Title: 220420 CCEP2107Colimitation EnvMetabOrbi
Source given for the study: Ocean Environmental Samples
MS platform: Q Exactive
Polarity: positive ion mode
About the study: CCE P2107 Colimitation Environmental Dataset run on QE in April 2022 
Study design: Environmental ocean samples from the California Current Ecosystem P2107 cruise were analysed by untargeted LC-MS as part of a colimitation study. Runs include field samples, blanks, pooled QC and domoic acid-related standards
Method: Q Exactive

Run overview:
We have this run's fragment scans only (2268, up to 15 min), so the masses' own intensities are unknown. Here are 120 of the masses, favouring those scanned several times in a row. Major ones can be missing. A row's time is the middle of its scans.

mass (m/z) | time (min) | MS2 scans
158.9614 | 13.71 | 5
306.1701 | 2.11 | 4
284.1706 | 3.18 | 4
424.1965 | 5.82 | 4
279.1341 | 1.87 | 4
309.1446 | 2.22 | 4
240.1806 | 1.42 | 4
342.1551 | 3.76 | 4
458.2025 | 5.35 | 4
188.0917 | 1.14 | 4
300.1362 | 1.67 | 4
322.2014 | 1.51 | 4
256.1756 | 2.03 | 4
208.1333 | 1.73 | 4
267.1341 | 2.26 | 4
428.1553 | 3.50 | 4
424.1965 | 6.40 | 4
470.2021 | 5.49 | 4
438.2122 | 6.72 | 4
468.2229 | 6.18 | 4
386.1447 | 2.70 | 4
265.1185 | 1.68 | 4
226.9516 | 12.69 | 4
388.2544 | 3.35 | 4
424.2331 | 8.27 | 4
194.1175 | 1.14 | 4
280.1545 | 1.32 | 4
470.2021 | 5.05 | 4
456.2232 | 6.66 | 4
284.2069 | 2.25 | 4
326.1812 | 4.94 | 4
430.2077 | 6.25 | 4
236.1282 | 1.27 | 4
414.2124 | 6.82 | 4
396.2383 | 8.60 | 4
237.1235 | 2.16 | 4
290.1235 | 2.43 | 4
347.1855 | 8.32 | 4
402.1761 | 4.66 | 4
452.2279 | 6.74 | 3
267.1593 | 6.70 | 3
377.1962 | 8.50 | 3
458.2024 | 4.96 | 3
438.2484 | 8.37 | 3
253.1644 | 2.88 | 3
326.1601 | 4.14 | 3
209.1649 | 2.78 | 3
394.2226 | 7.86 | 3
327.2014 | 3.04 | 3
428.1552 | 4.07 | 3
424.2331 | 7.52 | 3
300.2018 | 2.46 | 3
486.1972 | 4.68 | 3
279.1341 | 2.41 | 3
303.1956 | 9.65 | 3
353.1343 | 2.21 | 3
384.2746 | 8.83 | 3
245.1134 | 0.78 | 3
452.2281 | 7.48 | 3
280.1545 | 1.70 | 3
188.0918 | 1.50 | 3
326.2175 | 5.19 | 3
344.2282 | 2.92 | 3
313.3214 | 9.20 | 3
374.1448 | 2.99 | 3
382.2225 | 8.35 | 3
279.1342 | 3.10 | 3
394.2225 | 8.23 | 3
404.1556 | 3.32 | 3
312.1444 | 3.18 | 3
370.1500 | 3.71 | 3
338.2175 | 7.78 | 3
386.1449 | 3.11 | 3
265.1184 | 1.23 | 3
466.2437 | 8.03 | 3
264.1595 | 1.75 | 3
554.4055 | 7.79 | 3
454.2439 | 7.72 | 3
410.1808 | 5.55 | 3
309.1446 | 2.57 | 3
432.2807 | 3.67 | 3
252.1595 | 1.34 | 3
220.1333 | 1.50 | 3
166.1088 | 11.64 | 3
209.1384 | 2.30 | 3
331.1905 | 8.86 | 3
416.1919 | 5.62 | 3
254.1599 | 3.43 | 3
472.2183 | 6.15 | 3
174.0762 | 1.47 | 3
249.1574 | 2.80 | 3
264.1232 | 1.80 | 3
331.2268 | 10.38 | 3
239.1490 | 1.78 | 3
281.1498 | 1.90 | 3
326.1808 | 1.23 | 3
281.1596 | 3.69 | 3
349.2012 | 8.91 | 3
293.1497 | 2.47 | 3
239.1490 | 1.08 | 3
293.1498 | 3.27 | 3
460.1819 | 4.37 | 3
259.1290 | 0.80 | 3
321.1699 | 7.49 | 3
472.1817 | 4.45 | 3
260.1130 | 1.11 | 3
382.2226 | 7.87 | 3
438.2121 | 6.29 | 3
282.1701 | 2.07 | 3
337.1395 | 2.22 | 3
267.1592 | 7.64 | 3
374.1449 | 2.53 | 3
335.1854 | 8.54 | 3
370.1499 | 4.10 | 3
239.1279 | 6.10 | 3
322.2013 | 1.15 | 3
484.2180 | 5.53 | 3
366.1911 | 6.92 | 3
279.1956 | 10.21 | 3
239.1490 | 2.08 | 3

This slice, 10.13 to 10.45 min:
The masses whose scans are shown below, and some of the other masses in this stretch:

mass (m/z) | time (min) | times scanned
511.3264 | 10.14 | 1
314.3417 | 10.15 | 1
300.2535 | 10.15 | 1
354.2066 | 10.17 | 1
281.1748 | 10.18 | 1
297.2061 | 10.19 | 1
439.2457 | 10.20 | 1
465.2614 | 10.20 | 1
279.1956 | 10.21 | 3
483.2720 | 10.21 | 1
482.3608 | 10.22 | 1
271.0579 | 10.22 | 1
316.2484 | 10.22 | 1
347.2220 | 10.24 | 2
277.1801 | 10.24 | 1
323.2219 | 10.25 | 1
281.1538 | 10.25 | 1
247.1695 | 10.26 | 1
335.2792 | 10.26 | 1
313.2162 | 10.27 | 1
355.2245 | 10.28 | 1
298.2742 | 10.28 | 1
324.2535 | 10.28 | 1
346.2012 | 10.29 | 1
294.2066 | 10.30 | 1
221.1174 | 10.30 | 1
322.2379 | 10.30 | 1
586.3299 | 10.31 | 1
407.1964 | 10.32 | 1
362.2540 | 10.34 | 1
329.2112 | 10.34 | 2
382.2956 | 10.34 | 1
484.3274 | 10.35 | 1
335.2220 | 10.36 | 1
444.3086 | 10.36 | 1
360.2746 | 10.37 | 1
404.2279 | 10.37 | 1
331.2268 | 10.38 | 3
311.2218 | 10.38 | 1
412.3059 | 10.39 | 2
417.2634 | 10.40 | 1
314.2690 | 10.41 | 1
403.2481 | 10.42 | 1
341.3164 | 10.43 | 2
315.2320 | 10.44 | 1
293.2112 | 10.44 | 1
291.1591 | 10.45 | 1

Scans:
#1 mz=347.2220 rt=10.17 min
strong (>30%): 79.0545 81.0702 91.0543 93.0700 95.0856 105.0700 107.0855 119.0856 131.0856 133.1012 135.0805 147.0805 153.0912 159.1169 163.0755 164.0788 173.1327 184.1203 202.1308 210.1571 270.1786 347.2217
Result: Composition C21H31O4+; not identified further.
Fragment ions: 347.2217 = C21H31O4+ precursor; 173.1327 = C13H17+; 163.0755 = C10H11O2+; 159.1169 = C12H15+; 153.0912 = C9H13O2+; 147.0805 = C10H11O+; 135.0805 = C9H11O+; 133.1012 = C10H13+; 131.0856 = C10H11+; 119.0856 = C9H11+; 107.0855 = C8H11+; 105.0700 = C8H9+; 95.0856 = C7H11+; 93.0700 = C7H9+; 91.0543 = C7H7+; 81.0702 = C6H9+; 79.0545 = C6H7+

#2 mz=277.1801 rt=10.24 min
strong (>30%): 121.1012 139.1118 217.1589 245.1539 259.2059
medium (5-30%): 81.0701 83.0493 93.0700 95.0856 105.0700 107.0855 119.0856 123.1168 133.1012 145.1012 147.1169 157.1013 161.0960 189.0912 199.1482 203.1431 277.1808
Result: Composition C17H25O3+; not identified further.
Fragment ions: 277.1808 = C17H25O3+ precursor; 245.1539 = C16H21O2+; 217.1589 = C15H21O+; 203.1431 = C14H19O+; 199.1482 = C15H19+; 189.0912 = C12H13O2+; 161.0960 = C11H13O+; 157.1013 = C12H13+; 147.1169 = C11H15+; 145.1012 = C11H13+; 139.1118 = C9H15O+; 133.1012 = C10H13+; 123.1168 = C9H15+; 121.1012 = C9H13+; 119.0856 = C9H11+; 107.0855 = C8H11+; 105.0700 = C8H9+; 95.0856 = C7H11+; 93.0700 = C7H9+; 83.0493 = C5H7O+; 81.0701 = C6H9+

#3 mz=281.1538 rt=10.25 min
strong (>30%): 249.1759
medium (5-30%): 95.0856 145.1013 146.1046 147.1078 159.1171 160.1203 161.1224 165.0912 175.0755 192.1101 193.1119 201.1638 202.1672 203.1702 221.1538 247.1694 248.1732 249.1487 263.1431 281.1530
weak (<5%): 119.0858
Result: Composition C19H21O2+; not identified further. This scan alone may not settle the call. Much of the strong signal is not assigned to this ion.

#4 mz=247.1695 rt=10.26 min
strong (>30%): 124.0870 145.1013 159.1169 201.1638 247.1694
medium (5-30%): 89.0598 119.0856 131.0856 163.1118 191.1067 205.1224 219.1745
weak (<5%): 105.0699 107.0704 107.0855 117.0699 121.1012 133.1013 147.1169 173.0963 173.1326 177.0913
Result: Composition C16H23O2+; not identified further.
Fragment ions: 247.1694 = C16H23O2+ precursor; 219.1745 = C15H23O+; 205.1224 = C13H17O2+; 201.1638 = C15H21+; 191.1067 = C12H15O2+; 177.0913 = C11H13O2+; 173.1326 = C13H17+; 173.0963 = C12H13O+; 163.1118 = C11H15O+; 159.1169 = C12H15+; 147.1169 = C11H15+; 145.1013 = C11H13+; 133.1013 = C10H13+; 131.0856 = C10H11+; 121.1012 = C9H13+; 119.0856 = C9H11+; 117.0699 = C9H9+; 107.0855 = C8H11+; 105.0699 = C8H9+

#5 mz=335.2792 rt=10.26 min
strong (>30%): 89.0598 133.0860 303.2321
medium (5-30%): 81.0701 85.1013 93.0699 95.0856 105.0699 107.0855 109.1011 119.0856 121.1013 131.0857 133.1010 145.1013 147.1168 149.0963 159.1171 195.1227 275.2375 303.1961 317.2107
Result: Ion C18H39O5+, likely [M+H]+ of C18H38O5; structure open.
Fragment ions: 195.1227 = C8H19O5+; 159.1171 = C12H15+; 149.0963 = C10H13O+; 147.1168 = C11H15+; 145.1013 = C11H13+; 133.1010 = C10H13+; 131.0857 = C10H11+; 121.1013 = C9H13+; 119.0856 = C9H11+; 109.1011 = C8H13+; 107.0855 = C8H11+; 105.0699 = C8H9+; 95.0856 = C7H11+; 93.0699 = C7H9+; 85.1013 = C6H13+; 81.0701 = C6H9+
Ranked candidates for C18H38O5 [M+H]+: 2-[2-[2-(2-decoxyethoxy)ethoxy]ethoxy]ethanol, CCCCCCCCCCOCCOCCOCCOCCO 0.18; none of these 0.82

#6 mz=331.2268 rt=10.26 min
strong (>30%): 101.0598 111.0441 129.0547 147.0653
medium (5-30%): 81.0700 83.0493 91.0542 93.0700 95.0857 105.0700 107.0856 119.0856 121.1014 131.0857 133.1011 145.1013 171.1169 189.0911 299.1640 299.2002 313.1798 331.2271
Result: Composition C21H31O3+; not identified further.
Fragment ions: 331.2271 = C21H31O3+ precursor; 299.2002 = C20H27O2+; 189.0911 = C12H13O2+; 171.1169 = C13H15+; 145.1013 = C11H13+; 133.1011 = C10H13+; 131.0857 = C10H11+; 129.0547 = C6H9O3+; 121.1014 = C9H13+; 119.0856 = C9H11+; 111.0441 = C6H7O2+; 107.0856 = C8H11+; 105.0700 = C8H9+; 101.0598 = C5H9O2+; 95.0857 = C7H11+; 93.0700 = C7H9+; 91.0542 = C7H7+; 83.0493 = C5H7O+; 81.0700 = C6H9+

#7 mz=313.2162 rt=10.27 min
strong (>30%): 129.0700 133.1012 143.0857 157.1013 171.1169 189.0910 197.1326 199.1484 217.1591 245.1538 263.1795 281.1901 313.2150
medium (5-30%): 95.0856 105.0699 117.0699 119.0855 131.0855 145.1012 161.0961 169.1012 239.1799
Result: Composition C21H29O2+; not identified further.
Fragment ions: 313.2150 = C21H29O2+ precursor; 281.1901 = C20H25O+; 263.1795 = C20H23+; 245.1538 = C16H21O2+; 239.1799 = C18H23+; 217.1591 = C15H21O+; 199.1484 = C15H19+; 197.1326 = C15H17+; 189.0910 = C12H13O2+; 171.1169 = C13H15+; 169.1012 = C13H13+; 161.0961 = C11H13O+; 157.1013 = C12H13+; 145.1012 = C11H13+; 143.0857 = C11H11+; 133.1012 = C10H13+; 131.0855 = C10H11+; 129.0700 = C10H9+; 119.0855 = C9H11+; 117.0699 = C9H9+; 105.0699 = C8H9+; 95.0856 = C7H11+

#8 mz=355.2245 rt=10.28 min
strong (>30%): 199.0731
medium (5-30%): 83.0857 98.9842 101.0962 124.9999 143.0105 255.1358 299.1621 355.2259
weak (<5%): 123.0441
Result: Ion C16H36O6P+, likely [M+H]+ of C16H35O6P; structure open.
Fragment ions: 355.2259 = C16H36O6P+ precursor; 299.1621 = C12H28O6P+; 255.1358 = C10H24O5P+; 199.0731 = C6H16O5P+; 143.0105 = C2H8O5P+; 124.9999 = C2H6O4P+; 101.0962 = C6H13O+; 98.9842 = H4O4P+; 83.0857 = C6H11+
Ranked candidates for C16H35O6P [M+H]+: CCCCOCCOP(=O)(OCCCC)OCCOCCCC (in silico) 0.22; none of these 0.78

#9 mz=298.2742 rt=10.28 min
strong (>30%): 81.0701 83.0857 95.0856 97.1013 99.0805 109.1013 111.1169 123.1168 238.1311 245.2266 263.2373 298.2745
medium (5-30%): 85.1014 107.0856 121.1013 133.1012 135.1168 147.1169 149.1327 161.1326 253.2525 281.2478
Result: Composition C18H36NO2+; not identified further. Likely class: Fatty Acyls.
Fragment ions: 298.2745 = C18H36NO2+ precursor; 281.2478 = C18H33O2+; 263.2373 = C18H31O+; 253.2525 = C17H33O+; 245.2266 = C18H29+; 161.1326 = C12H17+; 149.1327 = C11H17+; 147.1169 = C11H15+; 135.1168 = C10H15+; 133.1012 = C10H13+; 123.1168 = C9H15+; 121.1013 = C9H13+; 111.1169 = C8H15+; 109.1013 = C8H13+; 107.0856 = C8H11+; 99.0805 = C6H11O+; 97.1013 = C7H13+; 95.0856 = C7H11+; 85.1014 = C6H13+; 83.0857 = C6H11+; 81.0701 = C6H9+

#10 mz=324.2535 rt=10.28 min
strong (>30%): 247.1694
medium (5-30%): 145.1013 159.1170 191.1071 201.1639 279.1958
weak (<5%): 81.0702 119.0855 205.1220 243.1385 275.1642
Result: Ion C19H34NO3+, likely [M+NH4]+ of C19H30O3; structure open.
Fragment ions: 279.1958 = C17H27O3+; 247.1694 = C16H23O2+; 159.1170 = C12H15+; 145.1013 = C11H13+

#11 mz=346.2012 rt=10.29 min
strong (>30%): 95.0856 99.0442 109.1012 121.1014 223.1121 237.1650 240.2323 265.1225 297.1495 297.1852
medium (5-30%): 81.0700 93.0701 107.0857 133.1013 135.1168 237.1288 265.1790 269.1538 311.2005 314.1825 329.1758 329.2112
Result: Best ion formula, uncertain: C20H28NO4+.
Fragment ions: 329.1758 = C20H25O4+; 297.1495 = C19H21O3+; 269.1538 = C18H21O2+; 265.1225 = C18H17O2+; 135.1168 = C10H15+; 133.1013 = C10H13+; 121.1014 = C9H13+; 109.1012 = C8H13+; 107.0857 = C8H11+; 99.0442 = C5H7O2+; 95.0856 = C7H11+; 93.0701 = C7H9+; 81.0700 = C6H9+

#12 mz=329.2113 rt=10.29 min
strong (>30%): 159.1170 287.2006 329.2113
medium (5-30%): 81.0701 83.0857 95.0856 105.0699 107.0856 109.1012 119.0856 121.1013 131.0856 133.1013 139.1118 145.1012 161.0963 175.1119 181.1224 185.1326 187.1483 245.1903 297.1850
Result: Composition C21H29O3+; not identified further.
Fragment ions: 329.2113 = C21H29O3+ precursor; 297.1850 = C20H25O2+; 287.2006 = C19H27O2+; 245.1903 = C17H25O+; 187.1483 = C14H19+; 185.1326 = C14H17+; 181.1224 = C11H17O2+; 175.1119 = C12H15O+; 161.0963 = C11H13O+; 159.1170 = C12H15+; 145.1012 = C11H13+; 139.1118 = C9H15O+; 133.1013 = C10H13+; 131.0856 = C10H11+; 121.1013 = C9H13+; 119.0856 = C9H11+; 109.1012 = C8H13+; 107.0856 = C8H11+; 105.0699 = C8H9+; 95.0856 = C7H11+; 83.0857 = C6H11+; 81.0701 = C6H9+

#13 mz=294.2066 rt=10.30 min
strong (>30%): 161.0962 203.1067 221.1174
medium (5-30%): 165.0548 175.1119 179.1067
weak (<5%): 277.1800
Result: Composition C17H28NO3+; not identified further.
Fragment ions: 221.1174 = C13H17O3+; 179.1067 = C11H15O2+; 175.1119 = C12H15O+; 165.0548 = C9H9O3+; 161.0962 = C11H13O+

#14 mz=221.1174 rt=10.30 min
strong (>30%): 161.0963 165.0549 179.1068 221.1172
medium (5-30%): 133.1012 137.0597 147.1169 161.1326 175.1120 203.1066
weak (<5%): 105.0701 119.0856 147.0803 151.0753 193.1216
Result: Composition C13H17O3+; not identified further.
Fragment ions: 221.1172 = C13H17O3+ precursor; 203.1066 = C13H15O2+; 193.1216 = C12H17O2+; 179.1068 = C11H15O2+; 175.1120 = C12H15O+; 165.0549 = C9H9O3+; 161.0963 = C11H13O+; 147.1169 = C11H15+; 137.0597 = C8H9O2+; 133.1012 = C10H13+; 119.0856 = C9H11+; 105.0701 = C8H9+

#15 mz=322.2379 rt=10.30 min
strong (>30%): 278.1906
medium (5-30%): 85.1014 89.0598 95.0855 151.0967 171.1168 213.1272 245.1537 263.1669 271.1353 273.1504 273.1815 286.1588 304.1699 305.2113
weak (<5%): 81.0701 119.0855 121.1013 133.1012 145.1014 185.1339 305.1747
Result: Ion C19H32NO3+, likely [M+NH4]+ of C19H28O3; structure open. Much of the strong signal is not assigned to this ion.

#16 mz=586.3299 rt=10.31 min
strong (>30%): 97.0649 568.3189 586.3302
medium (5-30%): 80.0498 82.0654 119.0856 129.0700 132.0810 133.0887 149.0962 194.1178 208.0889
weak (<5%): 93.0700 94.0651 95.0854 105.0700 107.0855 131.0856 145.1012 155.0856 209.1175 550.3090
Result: Mass differences fit H2O to 568.3189. Tentative formulas, best first: C33H49NO6P+, score 0.82; C34H49ClNO5+, score 0.17. If C33H49NO6P+: peaks explained: 568.3189 C33H47NO5P+, 550.3090 C33H45NO4P+, 209.1175 C12H17O3+, 194.1178 C11H16NO2+, 155.0856 C12H11+, 149.0962 C10H13O+, 145.1012 C11H13+, 132.0810 C9H10N+, 131.0856 C10H11+, 129.0700 C10H9+, 119.0856 C9H11+, 107.0855 C8H11+, 105.0700 C8H9+, 97.0649 C6H9O+, 95.0854 C7H11+, 94.0651 C6H8N+, 93.0700 C7H9+, 82.0654 C5H8N+, 80.0498 C5H6N+. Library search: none.

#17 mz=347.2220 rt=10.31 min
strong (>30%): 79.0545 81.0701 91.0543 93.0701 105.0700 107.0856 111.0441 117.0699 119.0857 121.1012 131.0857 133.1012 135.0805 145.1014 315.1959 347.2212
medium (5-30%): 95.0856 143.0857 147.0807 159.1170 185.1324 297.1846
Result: Ion C21H31O4+, likely [M+H]+ of C21H30O4; structure open.
Fragment ions: 347.2212 = C21H31O4+ precursor; 315.1959 = C20H27O3+; 297.1846 = C20H25O2+; 185.1324 = C14H17+; 159.1170 = C12H15+; 147.0807 = C10H11O+; 145.1014 = C11H13+; 143.0857 = C11H11+; 135.0805 = C9H11O+; 133.1012 = C10H13+; 131.0857 = C10H11+; 121.1012 = C9H13+; 119.0857 = C9H11+; 117.0699 = C9H9+; 111.0441 = C6H7O2+; 107.0856 = C8H11+; 105.0700 = C8H9+; 95.0856 = C7H11+; 93.0701 = C7H9+; 91.0543 = C7H7+; 81.0701 = C6H9+; 79.0545 = C6H7+

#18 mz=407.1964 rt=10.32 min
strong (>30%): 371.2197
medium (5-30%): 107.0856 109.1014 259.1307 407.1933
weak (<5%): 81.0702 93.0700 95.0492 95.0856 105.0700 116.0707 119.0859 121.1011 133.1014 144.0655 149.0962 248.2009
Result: Ion C21H33ClNaO4+, likely [M+Na]+ of C21H33ClO4; structure open.
Fragment ions: 407.1933 = C21H33ClNaO4+ precursor; 371.2197 = C21H32NaO4+; 259.1307 = C14H20NaO3+; 133.1014 = C10H13+; 109.1014 = C8H13+; 107.0856 = C8H11+; 105.0700 = C8H9+; 95.0856 = C7H11+; 81.0702 = C6H9+
Ranked candidates for C21H33ClO4 [M+Na]+: O=C(O)CCCC=CCC1C(Cl)CC(O)C1C=CC(O)C1CCCCC1 0.23; COC(=O)CCCCCCC1C(Cl)CC(O)C1C#CC1(O)CCCCC1 0.09; none of these 0.68

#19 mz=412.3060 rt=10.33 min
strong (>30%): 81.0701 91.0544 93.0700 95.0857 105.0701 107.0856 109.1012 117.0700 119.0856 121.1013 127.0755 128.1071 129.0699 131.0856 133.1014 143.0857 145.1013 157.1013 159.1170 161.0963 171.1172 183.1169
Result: Composition C23H42NO5+; not identified further.
Fragment ions: 183.1169 = C14H15+; 171.1172 = C13H15+; 161.0963 = C11H13O+; 159.1170 = C12H15+; 157.1013 = C12H13+; 145.1013 = C11H13+; 143.0857 = C11H11+; 133.1014 = C10H13+; 131.0856 = C10H11+; 129.0699 = C10H9+; 127.0755 = C7H11O2+; 121.1013 = C9H13+; 119.0856 = C9H11+; 117.0700 = C9H9+; 109.1012 = C8H13+; 107.0856 = C8H11+; 105.0701 = C8H9+; 95.0857 = C7H11+; 93.0700 = C7H9+; 91.0544 = C7H7+; 81.0701 = C6H9+

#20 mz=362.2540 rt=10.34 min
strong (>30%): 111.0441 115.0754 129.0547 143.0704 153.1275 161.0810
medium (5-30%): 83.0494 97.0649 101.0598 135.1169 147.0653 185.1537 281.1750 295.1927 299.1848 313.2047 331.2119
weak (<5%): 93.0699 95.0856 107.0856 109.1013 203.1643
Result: Ion C18H36NO6+, likely [M+NH4]+ of C18H32O6; structure open. Likely class: Fatty Acyls.
Fragment ions: 331.2119 = C17H31O6+; 299.1848 = C16H27O5+; 281.1750 = C16H25O4+; 185.1537 = C11H21O2+; 161.0810 = C7H13O4+; 153.1275 = C10H17O+; 147.0653 = C6H11O4+; 143.0704 = C7H11O3+; 135.1169 = C10H15+; 129.0547 = C6H9O3+; 115.0754 = C6H11O2+; 111.0441 = C6H7O2+; 107.0856 = C8H11+; 101.0598 = C5H9O2+; 97.0649 = C6H9O+; 83.0494 = C5H7O+

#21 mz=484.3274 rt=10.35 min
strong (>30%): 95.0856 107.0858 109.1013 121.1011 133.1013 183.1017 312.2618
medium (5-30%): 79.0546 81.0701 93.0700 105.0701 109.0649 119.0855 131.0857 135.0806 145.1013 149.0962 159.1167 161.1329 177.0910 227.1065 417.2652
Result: Ion C26H46NO7+, likely [M+NH4]+ of C26H42O7; structure open.
Fragment ions: 227.1065 = C15H15O2+; 183.1017 = C10H15O3+; 177.0910 = C11H13O2+; 161.1329 = C12H17+; 159.1167 = C12H15+; 149.0962 = C10H13O+; 145.1013 = C11H13+; 135.0806 = C9H11O+; 133.1013 = C10H13+; 131.0857 = C10H11+; 121.1011 = C9H13+; 119.0855 = C9H11+; 109.1013 = C8H13+; 109.0649 = C7H9O+; 107.0858 = C8H11+; 105.0701 = C8H9+; 95.0856 = C7H11+; 93.0700 = C7H9+; 81.0701 = C6H9+; 79.0546 = C6H7+

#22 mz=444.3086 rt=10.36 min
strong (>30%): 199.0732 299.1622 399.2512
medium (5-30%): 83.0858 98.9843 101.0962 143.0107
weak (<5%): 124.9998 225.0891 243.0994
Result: Ion C20H47NO7P+, likely [M+NH4]+ of C20H43O7P; structure open.
Fragment ions: 399.2512 = C18H40O7P+; 299.1622 = C12H28O6P+; 199.0732 = C6H16O5P+; 143.0107 = C2H8O5P+; 101.0962 = C6H13O+; 98.9843 = H4O4P+; 83.0858 = C6H11+
Ranked candidates for C20H43O7P [M+NH4]+: CCCCCCOCCOP(=O)(OCCOCCCC)OCCOCCCC (in silico) 0.10; none of these 0.90

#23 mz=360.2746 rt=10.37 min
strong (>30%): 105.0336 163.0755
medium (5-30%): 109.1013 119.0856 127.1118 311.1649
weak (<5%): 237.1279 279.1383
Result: Best ion formula, uncertain: C19H38NO5+.
Fragment ions: 163.0755 = C10H11O2+; 127.1118 = C8H15O+; 119.0856 = C9H11+; 109.1013 = C8H13+; 105.0336 = C7H5O+

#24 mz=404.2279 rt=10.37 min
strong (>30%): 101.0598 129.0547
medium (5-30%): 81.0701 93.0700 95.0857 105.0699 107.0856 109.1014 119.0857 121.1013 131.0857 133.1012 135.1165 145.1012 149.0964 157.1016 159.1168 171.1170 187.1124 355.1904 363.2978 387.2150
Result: Tentative formulas, best first: C19H34NO8+, score 0.67. Top candidate: [M+NH4]+ of C19H30O8. If C19H34NO8+: assigned product ions: 187.1124 C13H15O+, 171.1170 C13H15+, 159.1168 C12H15+, 157.1016 C12H13+, 149.0964 C10H13O+, 145.1012 C11H13+, 135.1165 C10H15+, 133.1012 C10H13+, 131.0857 C10H11+, 129.0547 C6H9O3+, 121.1013 C9H13+, 119.0857 C9H11+, 109.1014 C8H13+, 107.0856 C8H11+, 105.0699 C8H9+, 101.0598 C5H9O2+, 95.0857 C7H11+, 93.0700 C7H9+, 81.0701 C6H9+. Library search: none.

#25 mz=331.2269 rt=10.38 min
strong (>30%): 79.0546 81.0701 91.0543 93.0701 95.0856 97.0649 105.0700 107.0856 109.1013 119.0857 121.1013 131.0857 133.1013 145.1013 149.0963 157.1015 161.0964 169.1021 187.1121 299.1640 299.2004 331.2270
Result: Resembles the [M+H]+ spectrum of Corticosterone (CC12CCC(=O)C=C1CCC1C2C(O)CC2(C)C(C(=O)CO)CCC12, m/z 347.2217); the precursor differs by -O. Ion C21H31O3+, neutral C21H30O3. Treat the relationship as a lead only.
Fragment ions: 331.2270 = C21H31O3+ precursor; 187.1121 = C13H15O+; 169.1021 = C13H13+; 161.0964 = C11H13O+; 157.1015 = C12H13+; 149.0963 = C10H13O+; 145.1013 = C11H13+; 133.1013 = C10H13+; 131.0857 = C10H11+; 121.1013 = C9H13+; 119.0857 = C9H11+; 107.0856 = C8H11+; 105.0700 = C8H9+; 97.0649 = C6H9O+; 95.0856 = C7H11+; 93.0701 = C7H9+; 91.0543 = C7H7+; 81.0701 = C6H9+; 79.0546 = C6H7+

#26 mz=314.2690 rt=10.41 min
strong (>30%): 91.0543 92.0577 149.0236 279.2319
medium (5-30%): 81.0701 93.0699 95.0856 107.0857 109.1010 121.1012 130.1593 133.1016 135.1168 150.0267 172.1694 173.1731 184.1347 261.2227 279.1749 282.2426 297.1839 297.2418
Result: Ion C18H36NO3+, likely [M+H]+ of C18H35NO3; structure open. This scan alone may not settle the call.
Fragment ions: 297.2418 = C18H33O3+; 282.2426 = C17H32NO2+; 279.2319 = C18H31O2+; 172.1694 = C10H22NO+; 135.1168 = C10H15+; 133.1016 = C10H13+; 130.1593 = C8H20N+; 121.1012 = C9H13+; 109.1010 = C8H13+; 107.0857 = C8H11+; 95.0856 = C7H11+; 93.0699 = C7H9+; 91.0543 = C7H7+; 81.0701 = C6H9+

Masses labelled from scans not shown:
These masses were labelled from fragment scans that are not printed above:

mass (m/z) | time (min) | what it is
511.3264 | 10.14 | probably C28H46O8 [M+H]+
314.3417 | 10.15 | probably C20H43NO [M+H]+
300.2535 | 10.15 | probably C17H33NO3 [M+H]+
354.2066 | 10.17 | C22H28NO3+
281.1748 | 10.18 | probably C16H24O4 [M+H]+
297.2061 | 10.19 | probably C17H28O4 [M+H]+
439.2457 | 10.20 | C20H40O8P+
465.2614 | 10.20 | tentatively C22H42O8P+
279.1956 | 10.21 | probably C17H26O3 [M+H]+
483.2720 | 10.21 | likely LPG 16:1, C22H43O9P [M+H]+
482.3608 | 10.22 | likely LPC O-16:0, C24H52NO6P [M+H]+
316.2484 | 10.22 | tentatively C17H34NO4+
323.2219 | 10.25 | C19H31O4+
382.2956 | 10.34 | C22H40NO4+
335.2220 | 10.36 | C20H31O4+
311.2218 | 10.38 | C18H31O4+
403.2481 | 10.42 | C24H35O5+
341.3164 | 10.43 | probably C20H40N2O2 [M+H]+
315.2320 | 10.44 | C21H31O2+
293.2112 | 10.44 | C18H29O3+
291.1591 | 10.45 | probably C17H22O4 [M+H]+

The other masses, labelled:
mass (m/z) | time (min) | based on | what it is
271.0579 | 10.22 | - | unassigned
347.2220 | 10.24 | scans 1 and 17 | probably C21H30O4 [M+H]+
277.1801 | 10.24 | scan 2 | C17H25O3+
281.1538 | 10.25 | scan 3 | probably C19H21O2+ (the spectrum may be mixed)
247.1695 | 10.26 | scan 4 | C16H23O2+
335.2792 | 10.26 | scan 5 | probably C18H38O5 [M+H]+
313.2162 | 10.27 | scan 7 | C21H29O2+
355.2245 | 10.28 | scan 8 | probably C16H35O6P [M+H]+
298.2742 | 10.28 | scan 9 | C18H36NO2+
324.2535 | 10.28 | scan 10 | probably C19H30O3 [M+NH4]+
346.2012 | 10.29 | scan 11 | tentatively C20H28NO4+
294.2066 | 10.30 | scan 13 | C17H28NO3+
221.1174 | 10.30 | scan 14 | C13H17O3+
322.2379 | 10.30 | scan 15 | probably C19H28O3 [M+NH4]+ (the spectrum may be mixed)
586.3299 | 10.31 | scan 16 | unassigned
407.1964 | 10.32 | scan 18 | probably C21H33ClO4 [M+Na]+
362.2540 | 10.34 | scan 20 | probably C18H32O6 [M+NH4]+
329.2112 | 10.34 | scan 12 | C21H29O3+
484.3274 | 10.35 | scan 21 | probably C26H42O7 [M+NH4]+
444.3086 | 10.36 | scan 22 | probably C20H43O7P [M+NH4]+
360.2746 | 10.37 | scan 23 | tentatively C19H38NO5+
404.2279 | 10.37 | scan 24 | unassigned
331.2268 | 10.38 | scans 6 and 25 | probably C21H30O3 [M+H]+
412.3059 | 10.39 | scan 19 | C23H42NO5+
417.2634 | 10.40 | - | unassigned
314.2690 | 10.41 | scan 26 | probably C18H35NO3 [M+H]+